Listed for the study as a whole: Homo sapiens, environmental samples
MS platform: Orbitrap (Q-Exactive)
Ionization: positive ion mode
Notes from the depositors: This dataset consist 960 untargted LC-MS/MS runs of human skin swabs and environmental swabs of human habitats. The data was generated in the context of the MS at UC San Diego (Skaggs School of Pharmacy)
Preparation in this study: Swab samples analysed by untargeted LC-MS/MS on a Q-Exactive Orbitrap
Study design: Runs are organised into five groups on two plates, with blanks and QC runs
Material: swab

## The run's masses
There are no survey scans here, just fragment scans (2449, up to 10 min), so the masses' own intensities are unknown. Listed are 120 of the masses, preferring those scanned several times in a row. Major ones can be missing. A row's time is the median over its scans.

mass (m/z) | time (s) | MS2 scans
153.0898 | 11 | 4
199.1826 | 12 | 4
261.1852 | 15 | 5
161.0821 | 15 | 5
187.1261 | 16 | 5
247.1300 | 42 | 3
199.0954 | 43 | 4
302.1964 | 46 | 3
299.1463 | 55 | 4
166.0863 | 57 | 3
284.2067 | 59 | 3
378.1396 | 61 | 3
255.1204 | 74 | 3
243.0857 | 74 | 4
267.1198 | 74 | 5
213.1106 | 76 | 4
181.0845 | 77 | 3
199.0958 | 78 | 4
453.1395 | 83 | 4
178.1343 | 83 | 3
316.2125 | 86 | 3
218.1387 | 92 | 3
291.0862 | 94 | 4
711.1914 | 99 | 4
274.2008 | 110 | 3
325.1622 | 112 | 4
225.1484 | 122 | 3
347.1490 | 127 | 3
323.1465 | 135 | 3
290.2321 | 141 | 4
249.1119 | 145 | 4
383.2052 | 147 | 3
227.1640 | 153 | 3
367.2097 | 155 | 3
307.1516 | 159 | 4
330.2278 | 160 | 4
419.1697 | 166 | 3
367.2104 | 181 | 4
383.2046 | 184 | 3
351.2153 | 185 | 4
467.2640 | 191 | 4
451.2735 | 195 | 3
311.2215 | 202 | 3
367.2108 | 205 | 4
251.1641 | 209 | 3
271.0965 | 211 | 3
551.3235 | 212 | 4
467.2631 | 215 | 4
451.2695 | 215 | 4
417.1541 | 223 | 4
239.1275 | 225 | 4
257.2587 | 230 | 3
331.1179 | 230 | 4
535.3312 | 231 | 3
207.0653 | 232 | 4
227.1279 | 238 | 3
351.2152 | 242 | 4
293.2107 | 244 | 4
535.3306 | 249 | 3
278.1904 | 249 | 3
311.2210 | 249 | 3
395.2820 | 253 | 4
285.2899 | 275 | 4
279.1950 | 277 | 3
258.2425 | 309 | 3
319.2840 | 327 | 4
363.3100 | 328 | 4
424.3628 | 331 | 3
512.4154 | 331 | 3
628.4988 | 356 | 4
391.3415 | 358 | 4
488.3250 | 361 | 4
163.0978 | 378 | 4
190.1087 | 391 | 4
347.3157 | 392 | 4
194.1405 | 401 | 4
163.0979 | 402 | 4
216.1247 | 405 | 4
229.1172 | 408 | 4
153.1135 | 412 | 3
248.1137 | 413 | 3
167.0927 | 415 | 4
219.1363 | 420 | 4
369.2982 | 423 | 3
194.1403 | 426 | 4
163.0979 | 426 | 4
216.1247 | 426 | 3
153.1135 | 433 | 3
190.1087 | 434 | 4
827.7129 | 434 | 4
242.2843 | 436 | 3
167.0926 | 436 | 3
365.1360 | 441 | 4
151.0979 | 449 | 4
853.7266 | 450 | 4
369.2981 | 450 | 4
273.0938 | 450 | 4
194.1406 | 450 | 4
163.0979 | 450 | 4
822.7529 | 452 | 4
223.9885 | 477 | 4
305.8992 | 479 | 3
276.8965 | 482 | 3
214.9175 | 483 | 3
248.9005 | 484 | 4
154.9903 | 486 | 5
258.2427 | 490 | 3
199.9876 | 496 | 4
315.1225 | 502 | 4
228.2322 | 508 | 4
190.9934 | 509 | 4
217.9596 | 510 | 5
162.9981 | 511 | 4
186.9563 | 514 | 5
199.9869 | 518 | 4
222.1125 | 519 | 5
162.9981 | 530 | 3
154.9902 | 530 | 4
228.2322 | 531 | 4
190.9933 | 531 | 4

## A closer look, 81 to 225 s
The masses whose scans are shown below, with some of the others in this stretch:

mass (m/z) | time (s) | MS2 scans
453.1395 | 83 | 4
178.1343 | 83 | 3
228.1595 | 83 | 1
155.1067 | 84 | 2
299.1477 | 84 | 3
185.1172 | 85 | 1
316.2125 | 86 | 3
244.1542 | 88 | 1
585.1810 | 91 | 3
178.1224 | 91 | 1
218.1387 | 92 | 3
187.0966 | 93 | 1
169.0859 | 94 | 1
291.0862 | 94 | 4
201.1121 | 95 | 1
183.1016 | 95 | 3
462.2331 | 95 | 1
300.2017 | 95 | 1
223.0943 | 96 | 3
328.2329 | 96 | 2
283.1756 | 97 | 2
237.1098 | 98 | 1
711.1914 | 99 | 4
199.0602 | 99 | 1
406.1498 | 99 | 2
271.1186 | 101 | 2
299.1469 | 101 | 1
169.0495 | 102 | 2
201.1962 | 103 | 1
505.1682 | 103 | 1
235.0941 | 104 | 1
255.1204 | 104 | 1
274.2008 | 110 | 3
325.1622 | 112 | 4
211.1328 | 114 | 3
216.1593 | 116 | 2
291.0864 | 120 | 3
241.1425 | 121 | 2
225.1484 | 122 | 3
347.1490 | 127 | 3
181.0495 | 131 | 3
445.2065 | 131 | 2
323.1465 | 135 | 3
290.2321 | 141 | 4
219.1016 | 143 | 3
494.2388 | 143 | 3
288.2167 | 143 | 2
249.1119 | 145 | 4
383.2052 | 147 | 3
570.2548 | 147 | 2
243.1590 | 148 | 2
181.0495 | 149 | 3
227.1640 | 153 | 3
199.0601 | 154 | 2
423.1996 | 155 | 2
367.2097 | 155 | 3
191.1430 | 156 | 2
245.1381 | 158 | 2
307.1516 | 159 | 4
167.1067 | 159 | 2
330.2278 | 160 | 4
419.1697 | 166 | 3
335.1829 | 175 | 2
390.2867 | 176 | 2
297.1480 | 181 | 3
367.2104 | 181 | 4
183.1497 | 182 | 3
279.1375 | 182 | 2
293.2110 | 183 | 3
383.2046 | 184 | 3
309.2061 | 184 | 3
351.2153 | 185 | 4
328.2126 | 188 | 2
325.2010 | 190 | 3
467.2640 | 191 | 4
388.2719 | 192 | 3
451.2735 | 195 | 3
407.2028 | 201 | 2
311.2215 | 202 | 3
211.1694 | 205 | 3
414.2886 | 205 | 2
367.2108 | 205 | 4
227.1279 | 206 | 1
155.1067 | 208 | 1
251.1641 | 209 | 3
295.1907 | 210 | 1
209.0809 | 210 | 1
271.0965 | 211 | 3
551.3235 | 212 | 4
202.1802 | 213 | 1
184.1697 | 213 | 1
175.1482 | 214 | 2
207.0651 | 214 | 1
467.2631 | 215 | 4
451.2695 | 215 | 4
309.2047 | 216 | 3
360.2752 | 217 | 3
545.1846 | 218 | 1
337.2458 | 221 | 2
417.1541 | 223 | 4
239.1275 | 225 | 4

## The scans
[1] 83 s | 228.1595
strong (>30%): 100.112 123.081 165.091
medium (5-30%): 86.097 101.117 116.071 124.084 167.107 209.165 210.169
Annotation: The ion is C12H22NO3+. Estimated probability 0.99.
Peak assignments:
  86.097 C5H12N+
  100.112 C6H14N+
  116.071 C5H10NO2+
  123.081 C8H11O+
  165.091 C10H13O2+
  167.107 C10H15O2+

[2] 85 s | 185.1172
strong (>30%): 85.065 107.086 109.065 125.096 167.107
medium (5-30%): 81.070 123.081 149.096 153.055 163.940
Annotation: The ion is C10H17O3+. Estimated probability 0.99.
Peak assignments:
  81.070 C6H9+
  85.065 C5H9O+
  107.086 C8H11+
  109.065 C7H9O+
  123.081 C8H11O+
  125.096 C8H13O+
  149.096 C10H13O+
  167.107 C10H15O2+

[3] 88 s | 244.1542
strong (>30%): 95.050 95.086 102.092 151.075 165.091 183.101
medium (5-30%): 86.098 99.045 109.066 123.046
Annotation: The ion is C12H22NO4+. Estimated probability 0.99.
Peak assignments:
  95.050 C6H7O+
  95.086 C7H11+
  151.075 C9H11O2+
  165.091 C10H13O2+
  183.101 C10H15O3+

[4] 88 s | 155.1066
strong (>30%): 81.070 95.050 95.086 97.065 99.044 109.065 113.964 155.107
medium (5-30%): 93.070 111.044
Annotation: The ion is C9H15O2+. Estimated probability 1.00.
Peak assignments:
  81.070 C6H9+
  93.070 C7H9+
  95.050 C6H7O+
  95.086 C7H11+
  97.065 C6H9O+
  99.044 C5H7O2+
  109.065 C7H9O+
  111.044 C6H7O2+
  155.107 C9H15O2+ precursor

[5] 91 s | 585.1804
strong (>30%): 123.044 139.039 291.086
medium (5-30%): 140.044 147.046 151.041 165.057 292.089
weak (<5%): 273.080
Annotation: The ion is C26H33O15+. Estimated probability 1.00.
Peak assignments:
  123.044 C7H7O2+
  139.039 C7H7O3+
  291.086 C15H15O6+

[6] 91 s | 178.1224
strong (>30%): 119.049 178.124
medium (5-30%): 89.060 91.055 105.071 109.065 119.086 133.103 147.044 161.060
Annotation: The ion is C11H16NO+. Estimated probability 1.00.
Peak assignments:
  91.055 C7H7+
  109.065 C7H9O+
  119.049 C8H7O+
  119.086 C9H11+
  178.124 C11H16NO+ precursor

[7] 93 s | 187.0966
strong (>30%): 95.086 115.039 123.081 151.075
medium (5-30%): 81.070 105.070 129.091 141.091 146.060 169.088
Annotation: The ion is C9H15O4+. Estimated probability 1.00.
Peak assignments:
  81.070 C6H9+
  95.086 C7H11+
  105.070 C8H9+
  115.039 C5H7O3+
  123.081 C8H11O+
  129.091 C7H13O2+
  141.091 C8H13O2+
  151.075 C9H11O2+

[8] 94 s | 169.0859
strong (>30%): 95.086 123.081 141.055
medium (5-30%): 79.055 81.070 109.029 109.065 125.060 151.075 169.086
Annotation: The ion is C9H13O3+. Estimated probability 1.00.
Peak assignments:
  79.055 C6H7+
  81.070 C6H9+
  95.086 C7H11+
  109.029 C6H5O2+
  109.065 C7H9O+
  123.081 C8H11O+
  125.060 C7H9O2+
  141.055 C7H9O3+
  151.075 C9H11O2+
  169.086 C9H13O3+ precursor

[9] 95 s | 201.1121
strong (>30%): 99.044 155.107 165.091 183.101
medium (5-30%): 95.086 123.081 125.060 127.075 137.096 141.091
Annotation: The ion is C10H17O4+. Estimated probability 1.00.
Peak assignments:
  95.086 C7H11+
  99.044 C5H7O2+
  123.081 C8H11O+
  125.060 C7H9O2+
  127.075 C7H11O2+
  137.096 C9H13O+
  141.091 C8H13O2+
  155.107 C9H15O2+
  165.091 C10H13O2+
  183.101 C10H15O3+

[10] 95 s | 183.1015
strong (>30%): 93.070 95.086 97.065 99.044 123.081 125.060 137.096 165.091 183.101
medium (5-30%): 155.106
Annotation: The ion is C10H15O3+. Estimated probability 1.00.
Peak assignments:
  93.070 C7H9+
  95.086 C7H11+
  97.065 C6H9O+
  99.044 C5H7O2+
  123.081 C8H11O+
  125.060 C7H9O2+
  137.096 C9H13O+
  155.106 C9H15O2+
  165.091 C10H13O2+
  183.101 C10H15O3+ precursor

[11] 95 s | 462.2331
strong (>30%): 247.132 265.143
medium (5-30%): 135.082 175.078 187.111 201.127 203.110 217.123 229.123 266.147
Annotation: C21H36NO10+; most likely C21H32O10 as [M+NH4]+. No structure assigned. Estimated probability 0.99.
Possible structures for C21H32O10 [M+NH4]+ (probability):
  28% dihydrophaseic acid 4-O-glucoside, CC(C=CC1(O)C2(C)COC1(C)CC(OC1OC(CO)C(O)C(O)C1O)C2)=CC(=O)O
  5% CC1C2(OC3OC(CO)C(O)C(O)C3O)CC34CC(=O)OC3(CC(O)C4C)C1(C)CO2
  67% not listed
Peak assignments:
  187.111 C13H15O+
  201.127 C14H17O+
  217.123 C14H17O2+
  229.123 C15H17O2+
  247.132 C15H19O3+
  265.143 C15H21O4+

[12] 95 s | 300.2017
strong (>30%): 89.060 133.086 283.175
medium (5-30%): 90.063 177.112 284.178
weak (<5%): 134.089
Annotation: Hexaethylene glycol, OCCOCCOCCOCCOCCOCCO; C12H26O7, [M+NH4]+. No standard was run. Estimated probability 0.94. Class: Organooxygen compounds.
Possible structures for C12H26O7 [M+NH4]+ (probability):
  94% Hexaethylene glycol, OCCOCCOCCOCCOCCOCCO
  6% not listed
Peak assignments:
  89.060 C4H9O2+
  133.086 C6H13O3+
  283.175 C12H27O7+

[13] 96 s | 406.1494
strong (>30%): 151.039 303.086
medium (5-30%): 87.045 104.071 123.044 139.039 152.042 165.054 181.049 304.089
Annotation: C20H24NO8+; most likely C20H23NO8 as [M+H]+. No structure assigned. Estimated probability 0.95. Class: Flavonoids.
Possible structures for C20H23NO8 [M+H]+ (probability):
  20% O=C(O)CCCNCc1c(O)cc(O)c2c1OC(c1ccc(O)c(O)c1)C(O)C2 (in silico)
  80% not listed
Peak assignments:
  87.045 C4H7O2+
  104.071 C4H10NO2+
  123.044 C7H7O2+
  139.039 C7H7O3+
  151.039 C8H7O3+
  165.054 C9H9O3+
  181.049 C9H9O4+
  303.086 C16H15O6+

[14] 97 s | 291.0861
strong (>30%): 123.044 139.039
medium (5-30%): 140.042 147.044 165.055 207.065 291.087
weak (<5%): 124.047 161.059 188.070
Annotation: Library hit: epicatechin; C15H14O6; [M+H]+; c1c(O)cc2c(c1O)CC(O)C(c1ccc(O)c(O)c1)O2. The spectrum does not separate it from 3`,4,4`,5,7-Pentahydroxyflavan (Oc1cc(O)c2c(c1)OC(c1ccc(O)c(O)c1)CC2O).
Peak assignments:
  123.044 C7H7O2+
  139.039 C7H7O3+
  147.044 C9H7O2+
  161.059 C10H9O2+
  165.055 C9H9O3+
  207.065 C11H11O4+
  291.087 C15H15O6+ precursor

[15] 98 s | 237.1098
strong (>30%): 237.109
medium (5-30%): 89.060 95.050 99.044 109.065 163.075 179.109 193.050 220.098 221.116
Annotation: Low-mass fragments fit 109.065 C7H9O+, 99.044 C5H7O2+, 95.050 C6H7O+, 89.060 C4H9O2+. Commonly read as 89.060 (polyethylene glycol unit), though other structures fit.

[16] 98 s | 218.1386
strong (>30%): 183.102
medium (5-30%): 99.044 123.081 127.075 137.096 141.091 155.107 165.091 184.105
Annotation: C10H20NO4+; most likely C10H16O4 as [M+NH4]+. No structure assigned. Estimated probability 0.99.
Possible structures for C10H16O4 [M+NH4]+ (probability):
  18% 6,9-dioxo-decanoic acid, CC(=O)CCC(=O)CCCCC(=O)O
  82% not listed
Peak assignments:
  99.044 C5H7O2+
  123.081 C8H11O+
  127.075 C7H11O2+
  137.096 C9H13O+
  141.091 C8H13O2+
  155.107 C9H15O2+
  165.091 C10H13O2+
  183.102 C10H15O3+

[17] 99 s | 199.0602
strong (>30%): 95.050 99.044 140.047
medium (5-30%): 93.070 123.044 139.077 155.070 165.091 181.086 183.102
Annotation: C9H11O5+; most likely C9H10O5 as [M+H]+. No structure assigned. Estimated probability 1.00.
Possible structures for C9H10O5 [M+H]+ (probability):
  12% Syringic acid, COc1cc(C(=O)O)cc(OC)c1O
  9% 3-Hydroxy-4,5-dimethoxybenzoic acid, COc1cc(C(=O)O)cc(O)c1OC
  79% not listed
Peak assignments:
  93.070 C7H9+
  95.050 C6H7O+
  99.044 C5H7O2+
  123.044 C7H7O2+
  140.047 C7H8O3+•
  155.070 C8H11O3+

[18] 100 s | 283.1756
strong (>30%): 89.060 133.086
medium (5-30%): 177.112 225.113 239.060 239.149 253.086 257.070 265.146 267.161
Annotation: Appears at about the same time as scan 12, and the two masses fit one molecule, C12H26O7, as [M+NH4]+ there and [M+H]+ here. Likely Hexaethylene glycol, OCCOCCOCCOCCOCCOCCO (C12H26O7, [M+H]+). This scan alone may not settle the call. Estimated probability 0.79.
Possible structures for C12H26O7 [M+H]+ (probability):
  79% Hexaethylene glycol, OCCOCCOCCOCCOCCOCCO
  21% not listed
Peak assignments:
  89.060 C4H9O2+
  133.086 C6H13O3+
  177.112 C8H17O4+
  239.149 C10H23O6+

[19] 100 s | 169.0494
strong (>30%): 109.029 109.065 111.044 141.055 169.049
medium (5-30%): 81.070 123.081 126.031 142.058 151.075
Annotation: The ion is C8H9O4+. Estimated probability 1.00.
Peak assignments:
  81.070 C6H9+
  109.029 C6H5O2+
  111.044 C6H7O2+
  126.031 C6H6O3+•
  141.055 C7H9O3+
  169.049 C8H9O4+ precursor

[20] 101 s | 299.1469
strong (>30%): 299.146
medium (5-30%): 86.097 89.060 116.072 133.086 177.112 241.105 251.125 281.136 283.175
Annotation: Mass differences fit H2O to 281.136. Low-mass fragments fit 133.086 C6H13O3+, 89.060 C4H9O2+, 86.097 C5H12N+. Commonly read as 133.086 (polyethylene glycol unit), 89.060 (polyethylene glycol unit), 86.097 (leucine or isoleucine immonium), though other structures fit.

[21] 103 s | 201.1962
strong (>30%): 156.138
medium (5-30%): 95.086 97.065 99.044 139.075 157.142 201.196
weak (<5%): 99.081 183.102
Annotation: C11H25N2O+; most likely C11H24N2O as [M+H]+. No structure assigned. Estimated probability 0.83.
Possible structures for C11H24N2O [M+H]+ (probability):
  15% N-[3-(dimethylamino)propyl]hexanamide, CCCCCC(=O)NCCCN(C)C
  85% not listed
Peak assignments:
  95.086 C7H11+
  97.065 C6H9O+
  99.081 C6H11O+
  156.138 C9H18NO+
  201.196 C11H25N2O+ precursor

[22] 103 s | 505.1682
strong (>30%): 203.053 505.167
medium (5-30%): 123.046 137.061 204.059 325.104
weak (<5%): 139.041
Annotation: [M+Na]+ of C23H30O11; a weak lead is Hovetrichoside A, COc1cc(C(CO)C(OC2OC(CO)C(O)C(O)C2O)c2ccc(O)c(OC)c2)ccc1O or something close to it. Estimated probability 0.62.
Peak assignments:
  203.053 C6H12NaO6+
  325.104 C17H18NaO5+
  505.167 C23H30NaO11+ precursor

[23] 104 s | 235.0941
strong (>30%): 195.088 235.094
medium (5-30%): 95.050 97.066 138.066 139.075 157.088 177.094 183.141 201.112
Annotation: The ion is C11H16NaO4+. This scan alone may not settle the call.

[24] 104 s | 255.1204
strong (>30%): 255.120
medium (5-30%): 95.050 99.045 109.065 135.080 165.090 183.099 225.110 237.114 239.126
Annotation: Ion formula probably C11H20NaO5+. This ion alone may not settle the call.

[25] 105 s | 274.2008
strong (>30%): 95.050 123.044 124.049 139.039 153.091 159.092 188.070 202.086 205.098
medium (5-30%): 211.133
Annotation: Ion formula probably C14H28NO4+. This scan alone may not settle the call. Some main peaks are unassigned, so the spectrum may be mixed.

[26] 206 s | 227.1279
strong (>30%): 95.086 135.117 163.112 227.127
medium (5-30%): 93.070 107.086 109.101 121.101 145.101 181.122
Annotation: The ion is C12H19O4+. Estimated probability 1.00.
Peak assignments:
  93.070 C7H9+
  95.086 C7H11+
  107.086 C8H11+
  109.101 C8H13+
  121.101 C9H13+
  135.117 C10H15+
  145.101 C11H13+
  163.112 C11H15O+
  181.122 C11H17O2+
  227.127 C12H19O4+ precursor

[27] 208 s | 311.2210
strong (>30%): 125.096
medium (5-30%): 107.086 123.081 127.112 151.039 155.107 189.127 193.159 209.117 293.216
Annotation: The ion is C18H31O4+. Estimated probability 1.00.
Peak assignments:
  107.086 C8H11+
  123.081 C8H11O+
  125.096 C8H13O+
  127.112 C8H15O+
  151.039 C8H7O3+
  155.107 C9H15O2+
  193.159 C13H21O+
  209.117 C12H17O3+

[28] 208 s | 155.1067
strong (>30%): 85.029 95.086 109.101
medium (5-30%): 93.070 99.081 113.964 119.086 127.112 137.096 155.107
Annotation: The ion is C9H15O2+. Estimated probability 1.00.
Peak assignments:
  85.029 C4H5O2+
  93.070 C7H9+
  95.086 C7H11+
  99.081 C6H11O+
  109.101 C8H13+
  119.086 C9H11+
  127.112 C8H15O+
  137.096 C9H13O+
  155.107 C9H15O2+ precursor

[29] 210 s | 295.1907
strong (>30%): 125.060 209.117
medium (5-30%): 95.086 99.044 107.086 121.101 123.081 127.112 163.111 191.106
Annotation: The ion is C17H27O4+. Estimated probability 1.00.
Peak assignments:
  95.086 C7H11+
  99.044 C5H7O2+
  107.086 C8H11+
  121.101 C9H13+
  123.081 C8H11O+
  125.060 C7H9O2+
  127.112 C8H15O+
  163.111 C11H15O+
  191.106 C12H15O2+
  209.117 C12H17O3+

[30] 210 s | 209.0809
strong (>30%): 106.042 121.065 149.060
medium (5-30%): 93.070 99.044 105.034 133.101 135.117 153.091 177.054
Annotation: The ion is C11H13O4+. Estimated probability 1.00.
Peak assignments:
  93.070 C7H9+
  99.044 C5H7O2+
  105.034 C7H5O+
  106.042 C7H6O+•
  121.065 C8H9O+
  149.060 C9H9O2+
  153.091 C9H13O2+
  177.054 C10H9O3+

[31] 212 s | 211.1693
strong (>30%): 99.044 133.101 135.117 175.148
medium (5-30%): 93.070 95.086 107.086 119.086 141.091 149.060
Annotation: C13H23O2+; most likely C13H22O2 as [M+H]+. No structure assigned. Estimated probability 0.98.
Peak assignments:
  93.070 C7H9+
  95.086 C7H11+
  99.044 C5H7O2+
  107.086 C8H11+
  133.101 C10H13+
  135.117 C10H15+
  141.091 C8H13O2+
  175.148 C13H19+

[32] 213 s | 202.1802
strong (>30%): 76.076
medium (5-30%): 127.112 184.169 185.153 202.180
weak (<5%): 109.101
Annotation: C11H24NO2+; most likely C11H23NO2 as [M+H]+. No structure assigned. Estimated probability 0.99.
Possible structures for C11H23NO2 [M+H]+ (probability):
  34% N-(2-hydroxypropyl)octanamide, CCCCCCCC(=O)NCC(C)O
  66% not listed
Peak assignments:
  76.076 C3H10NO+
  109.101 C8H13+
  127.112 C8H15O+
  184.169 C11H22NO+
  185.153 C11H21O2+
  202.180 C11H24NO2+ precursor

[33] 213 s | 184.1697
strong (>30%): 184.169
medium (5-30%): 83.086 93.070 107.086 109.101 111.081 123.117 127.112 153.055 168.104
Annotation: The ion is C11H22NO+. Estimated probability 1.00.
Peak assignments:
  83.086 C6H11+
  93.070 C7H9+
  107.086 C8H11+
  109.101 C8H13+
  111.081 C7H11O+
  123.117 C9H15+
  127.112 C8H15O+
  184.169 C11H22NO+ precursor

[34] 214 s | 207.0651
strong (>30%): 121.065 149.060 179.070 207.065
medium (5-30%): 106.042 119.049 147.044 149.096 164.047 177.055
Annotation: The ion is C11H11O4+. Estimated probability 1.00.
Peak assignments:
  106.042 C7H6O+•
  119.049 C8H7O+
  121.065 C8H9O+
  147.044 C9H7O2+
  149.060 C9H9O2+
  164.047 C9H8O3+•
  177.055 C10H9O3+
  179.070 C10H11O3+
  207.065 C11H11O4+ precursor

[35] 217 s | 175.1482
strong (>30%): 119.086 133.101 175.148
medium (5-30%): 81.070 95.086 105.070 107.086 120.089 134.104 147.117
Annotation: The ion is C13H19+. Estimated probability 1.00.
Possible structures for C13H20O [M+H-H2O]+ (probability):
  12% 2,5,5-trimethyl-1,3,6,7-tetrahydronaphthalen-2-ol, CC1(O)CC=C2C(=CCCC2(C)C)C1
  3% CC1=CC2=CC(O)CC(C)(C)C2CC1 (in silico)
  85% not listed
Peak assignments:
  81.070 C6H9+
  95.086 C7H11+
  105.070 C8H9+
  107.086 C8H11+
  119.086 C9H11+
  133.101 C10H13+
  147.117 C11H15+
  175.148 C13H19+ precursor

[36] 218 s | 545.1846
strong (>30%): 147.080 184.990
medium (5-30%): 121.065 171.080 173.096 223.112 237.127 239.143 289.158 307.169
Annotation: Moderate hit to Prednisolone metasulfobenzoate, CC12C=CC(=O)C=C1CCC1C2C(O)CC2(C)C1CCC2(O)C(=O)COC(=O)c1cccc(S(=O)(=O)O)c1; C28H32O9S as [M+H]+. The formula is firmer than the structure.
Peak assignments:
  121.065 C8H9O+
  147.080 C10H11O+
  171.080 C12H11O+
  173.096 C12H13O+
  184.990 C7H5O4S+
  223.112 C16H15O+
  237.127 C17H17O+
  239.143 C17H19O+
  289.158 C21H21O+
  307.169 C21H23O2+

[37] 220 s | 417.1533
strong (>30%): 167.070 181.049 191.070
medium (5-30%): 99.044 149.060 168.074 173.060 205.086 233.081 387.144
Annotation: The ion is C22H25O8+. Estimated probability 1.00.
Peak assignments:
  99.044 C5H7O2+
  149.060 C9H9O2+
  167.070 C9H11O3+
  173.060 C11H9O2+
  181.049 C9H9O4+
  191.070 C11H11O3+
  205.086 C12H13O3+
  233.081 C13H13O4+
  387.144 C21H23O7+

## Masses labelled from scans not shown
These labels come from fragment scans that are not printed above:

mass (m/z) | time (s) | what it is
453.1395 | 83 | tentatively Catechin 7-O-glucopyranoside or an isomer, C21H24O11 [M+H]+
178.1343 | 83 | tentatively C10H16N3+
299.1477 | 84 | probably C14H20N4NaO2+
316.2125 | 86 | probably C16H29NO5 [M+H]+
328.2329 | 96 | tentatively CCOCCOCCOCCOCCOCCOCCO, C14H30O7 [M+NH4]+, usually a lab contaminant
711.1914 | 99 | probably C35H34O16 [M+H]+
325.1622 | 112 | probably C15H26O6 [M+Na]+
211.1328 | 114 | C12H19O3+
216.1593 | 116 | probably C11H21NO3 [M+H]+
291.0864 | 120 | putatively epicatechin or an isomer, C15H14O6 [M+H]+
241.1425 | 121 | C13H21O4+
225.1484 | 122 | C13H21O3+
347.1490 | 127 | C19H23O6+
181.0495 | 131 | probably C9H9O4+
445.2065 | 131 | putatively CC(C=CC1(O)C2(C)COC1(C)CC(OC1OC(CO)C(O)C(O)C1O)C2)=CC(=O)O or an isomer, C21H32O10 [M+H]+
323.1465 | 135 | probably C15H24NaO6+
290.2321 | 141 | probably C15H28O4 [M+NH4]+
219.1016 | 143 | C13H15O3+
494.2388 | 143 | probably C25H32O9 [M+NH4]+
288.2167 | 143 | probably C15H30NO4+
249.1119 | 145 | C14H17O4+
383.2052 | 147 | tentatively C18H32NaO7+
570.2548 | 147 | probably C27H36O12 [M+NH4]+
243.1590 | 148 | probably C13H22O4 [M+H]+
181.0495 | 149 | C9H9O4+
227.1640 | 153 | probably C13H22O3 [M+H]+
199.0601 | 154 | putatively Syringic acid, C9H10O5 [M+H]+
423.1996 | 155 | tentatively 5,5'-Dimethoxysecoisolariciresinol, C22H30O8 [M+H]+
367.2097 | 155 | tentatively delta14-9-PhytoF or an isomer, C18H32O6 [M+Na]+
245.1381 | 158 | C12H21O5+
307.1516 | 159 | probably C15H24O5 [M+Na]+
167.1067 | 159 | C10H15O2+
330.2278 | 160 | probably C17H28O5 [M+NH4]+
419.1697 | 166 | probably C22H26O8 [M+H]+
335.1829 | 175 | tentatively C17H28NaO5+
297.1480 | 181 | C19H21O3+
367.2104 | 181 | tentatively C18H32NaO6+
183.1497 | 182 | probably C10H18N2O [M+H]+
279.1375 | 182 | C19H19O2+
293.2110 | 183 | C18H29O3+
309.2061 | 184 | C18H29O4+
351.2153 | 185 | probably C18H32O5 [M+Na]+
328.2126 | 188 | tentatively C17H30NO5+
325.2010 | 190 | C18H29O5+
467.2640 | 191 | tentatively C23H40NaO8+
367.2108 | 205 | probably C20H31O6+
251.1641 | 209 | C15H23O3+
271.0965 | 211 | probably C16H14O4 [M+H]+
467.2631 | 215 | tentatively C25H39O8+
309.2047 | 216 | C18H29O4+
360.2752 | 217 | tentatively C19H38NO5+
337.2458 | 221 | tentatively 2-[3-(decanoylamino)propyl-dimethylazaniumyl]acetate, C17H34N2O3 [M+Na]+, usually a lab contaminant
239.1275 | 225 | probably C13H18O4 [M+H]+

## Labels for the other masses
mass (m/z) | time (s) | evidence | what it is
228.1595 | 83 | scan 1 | C12H22NO3+
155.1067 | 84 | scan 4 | C9H15O2+
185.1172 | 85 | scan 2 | C10H17O3+
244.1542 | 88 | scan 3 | C12H22NO4+
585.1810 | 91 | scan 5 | C26H33O15+
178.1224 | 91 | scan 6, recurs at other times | C11H16NO+ (perhaps background, or a peak's tail)
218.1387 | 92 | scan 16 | probably C10H16O4 [M+NH4]+
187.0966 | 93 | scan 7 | C9H15O4+
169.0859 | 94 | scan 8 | C9H13O3+
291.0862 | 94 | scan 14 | putatively epicatechin or an isomer, C15H14O6 [M+H]+
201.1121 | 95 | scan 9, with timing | probably [M+H]+ of the molecule that gives 218.1387 (C10H16O4)
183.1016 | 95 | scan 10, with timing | probably [M+H-H2O]+ of the molecule that gives 218.1387 (C10H16O4)
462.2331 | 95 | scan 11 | probably C21H32O10 [M+NH4]+
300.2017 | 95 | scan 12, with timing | probably [M+NH4]+ of the molecule that gives 283.1756 (likely Hexaethylene glycol), usually a lab contaminant
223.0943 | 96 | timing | probably [M+Na]+ of the molecule that gives 218.1387 (C10H16O4)
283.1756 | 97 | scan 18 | likely Hexaethylene glycol, C12H26O7 [M+H]+, usually a lab contaminant
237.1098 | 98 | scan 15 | unlabelled
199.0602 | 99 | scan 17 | probably C9H10O5 [M+H]+
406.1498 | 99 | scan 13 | probably C20H23NO8 [M+H]+
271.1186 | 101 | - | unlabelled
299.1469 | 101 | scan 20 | unlabelled
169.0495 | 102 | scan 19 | C8H9O4+
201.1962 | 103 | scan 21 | probably C11H24N2O [M+H]+
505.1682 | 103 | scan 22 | tentatively Hovetrichoside A or an isomer, C23H30O11 [M+Na]+
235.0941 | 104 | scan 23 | probably C11H16NaO4+
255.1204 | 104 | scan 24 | tentatively C11H20NaO5+
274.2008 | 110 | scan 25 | tentatively C14H28NO4+ (the spectrum may be mixed)
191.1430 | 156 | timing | probably [M+H-2H2O]+ of the molecule that gives 227.1640 (C13H22O3)
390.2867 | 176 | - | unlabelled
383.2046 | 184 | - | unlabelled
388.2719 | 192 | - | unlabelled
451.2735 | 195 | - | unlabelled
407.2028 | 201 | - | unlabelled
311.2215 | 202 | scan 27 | C18H31O4+
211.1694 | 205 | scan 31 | probably C13H22O2 [M+H]+
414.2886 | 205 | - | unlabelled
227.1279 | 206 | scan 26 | C12H19O4+
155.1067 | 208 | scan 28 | C9H15O2+
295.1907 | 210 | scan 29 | C17H27O4+
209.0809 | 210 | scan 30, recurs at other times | C11H13O4+ (perhaps background, or a peak's tail)
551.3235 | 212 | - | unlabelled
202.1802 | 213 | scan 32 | probably C11H23NO2 [M+H]+
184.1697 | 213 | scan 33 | C11H22NO+
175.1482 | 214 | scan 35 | C13H19+
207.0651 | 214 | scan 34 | C11H11O4+
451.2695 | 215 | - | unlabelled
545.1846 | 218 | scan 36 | tentatively Prednisolone metasulfobenzoate or an isomer, C28H32O9S [M+H]+
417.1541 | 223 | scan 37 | C22H25O8+

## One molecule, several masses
- At 92 s, 4 masses probably come from one molecule, C10H16O4: 218.1387 [M+NH4]+, 201.1121 [M+H]+, 223.0943 [M+Na]+ and 183.1016 [M+H-H2O]+.
- At 97 s, 2 masses probably come from one molecule, likely Hexaethylene glycol (C12H26O7), usually a lab contaminant: 283.1756 [M+H]+ and 300.2017 [M+NH4]+.
- At 153 s, 2 masses probably come from one molecule, C13H22O3: 227.1640 [M+H]+ and 191.1430 [M+H-2H2O]+.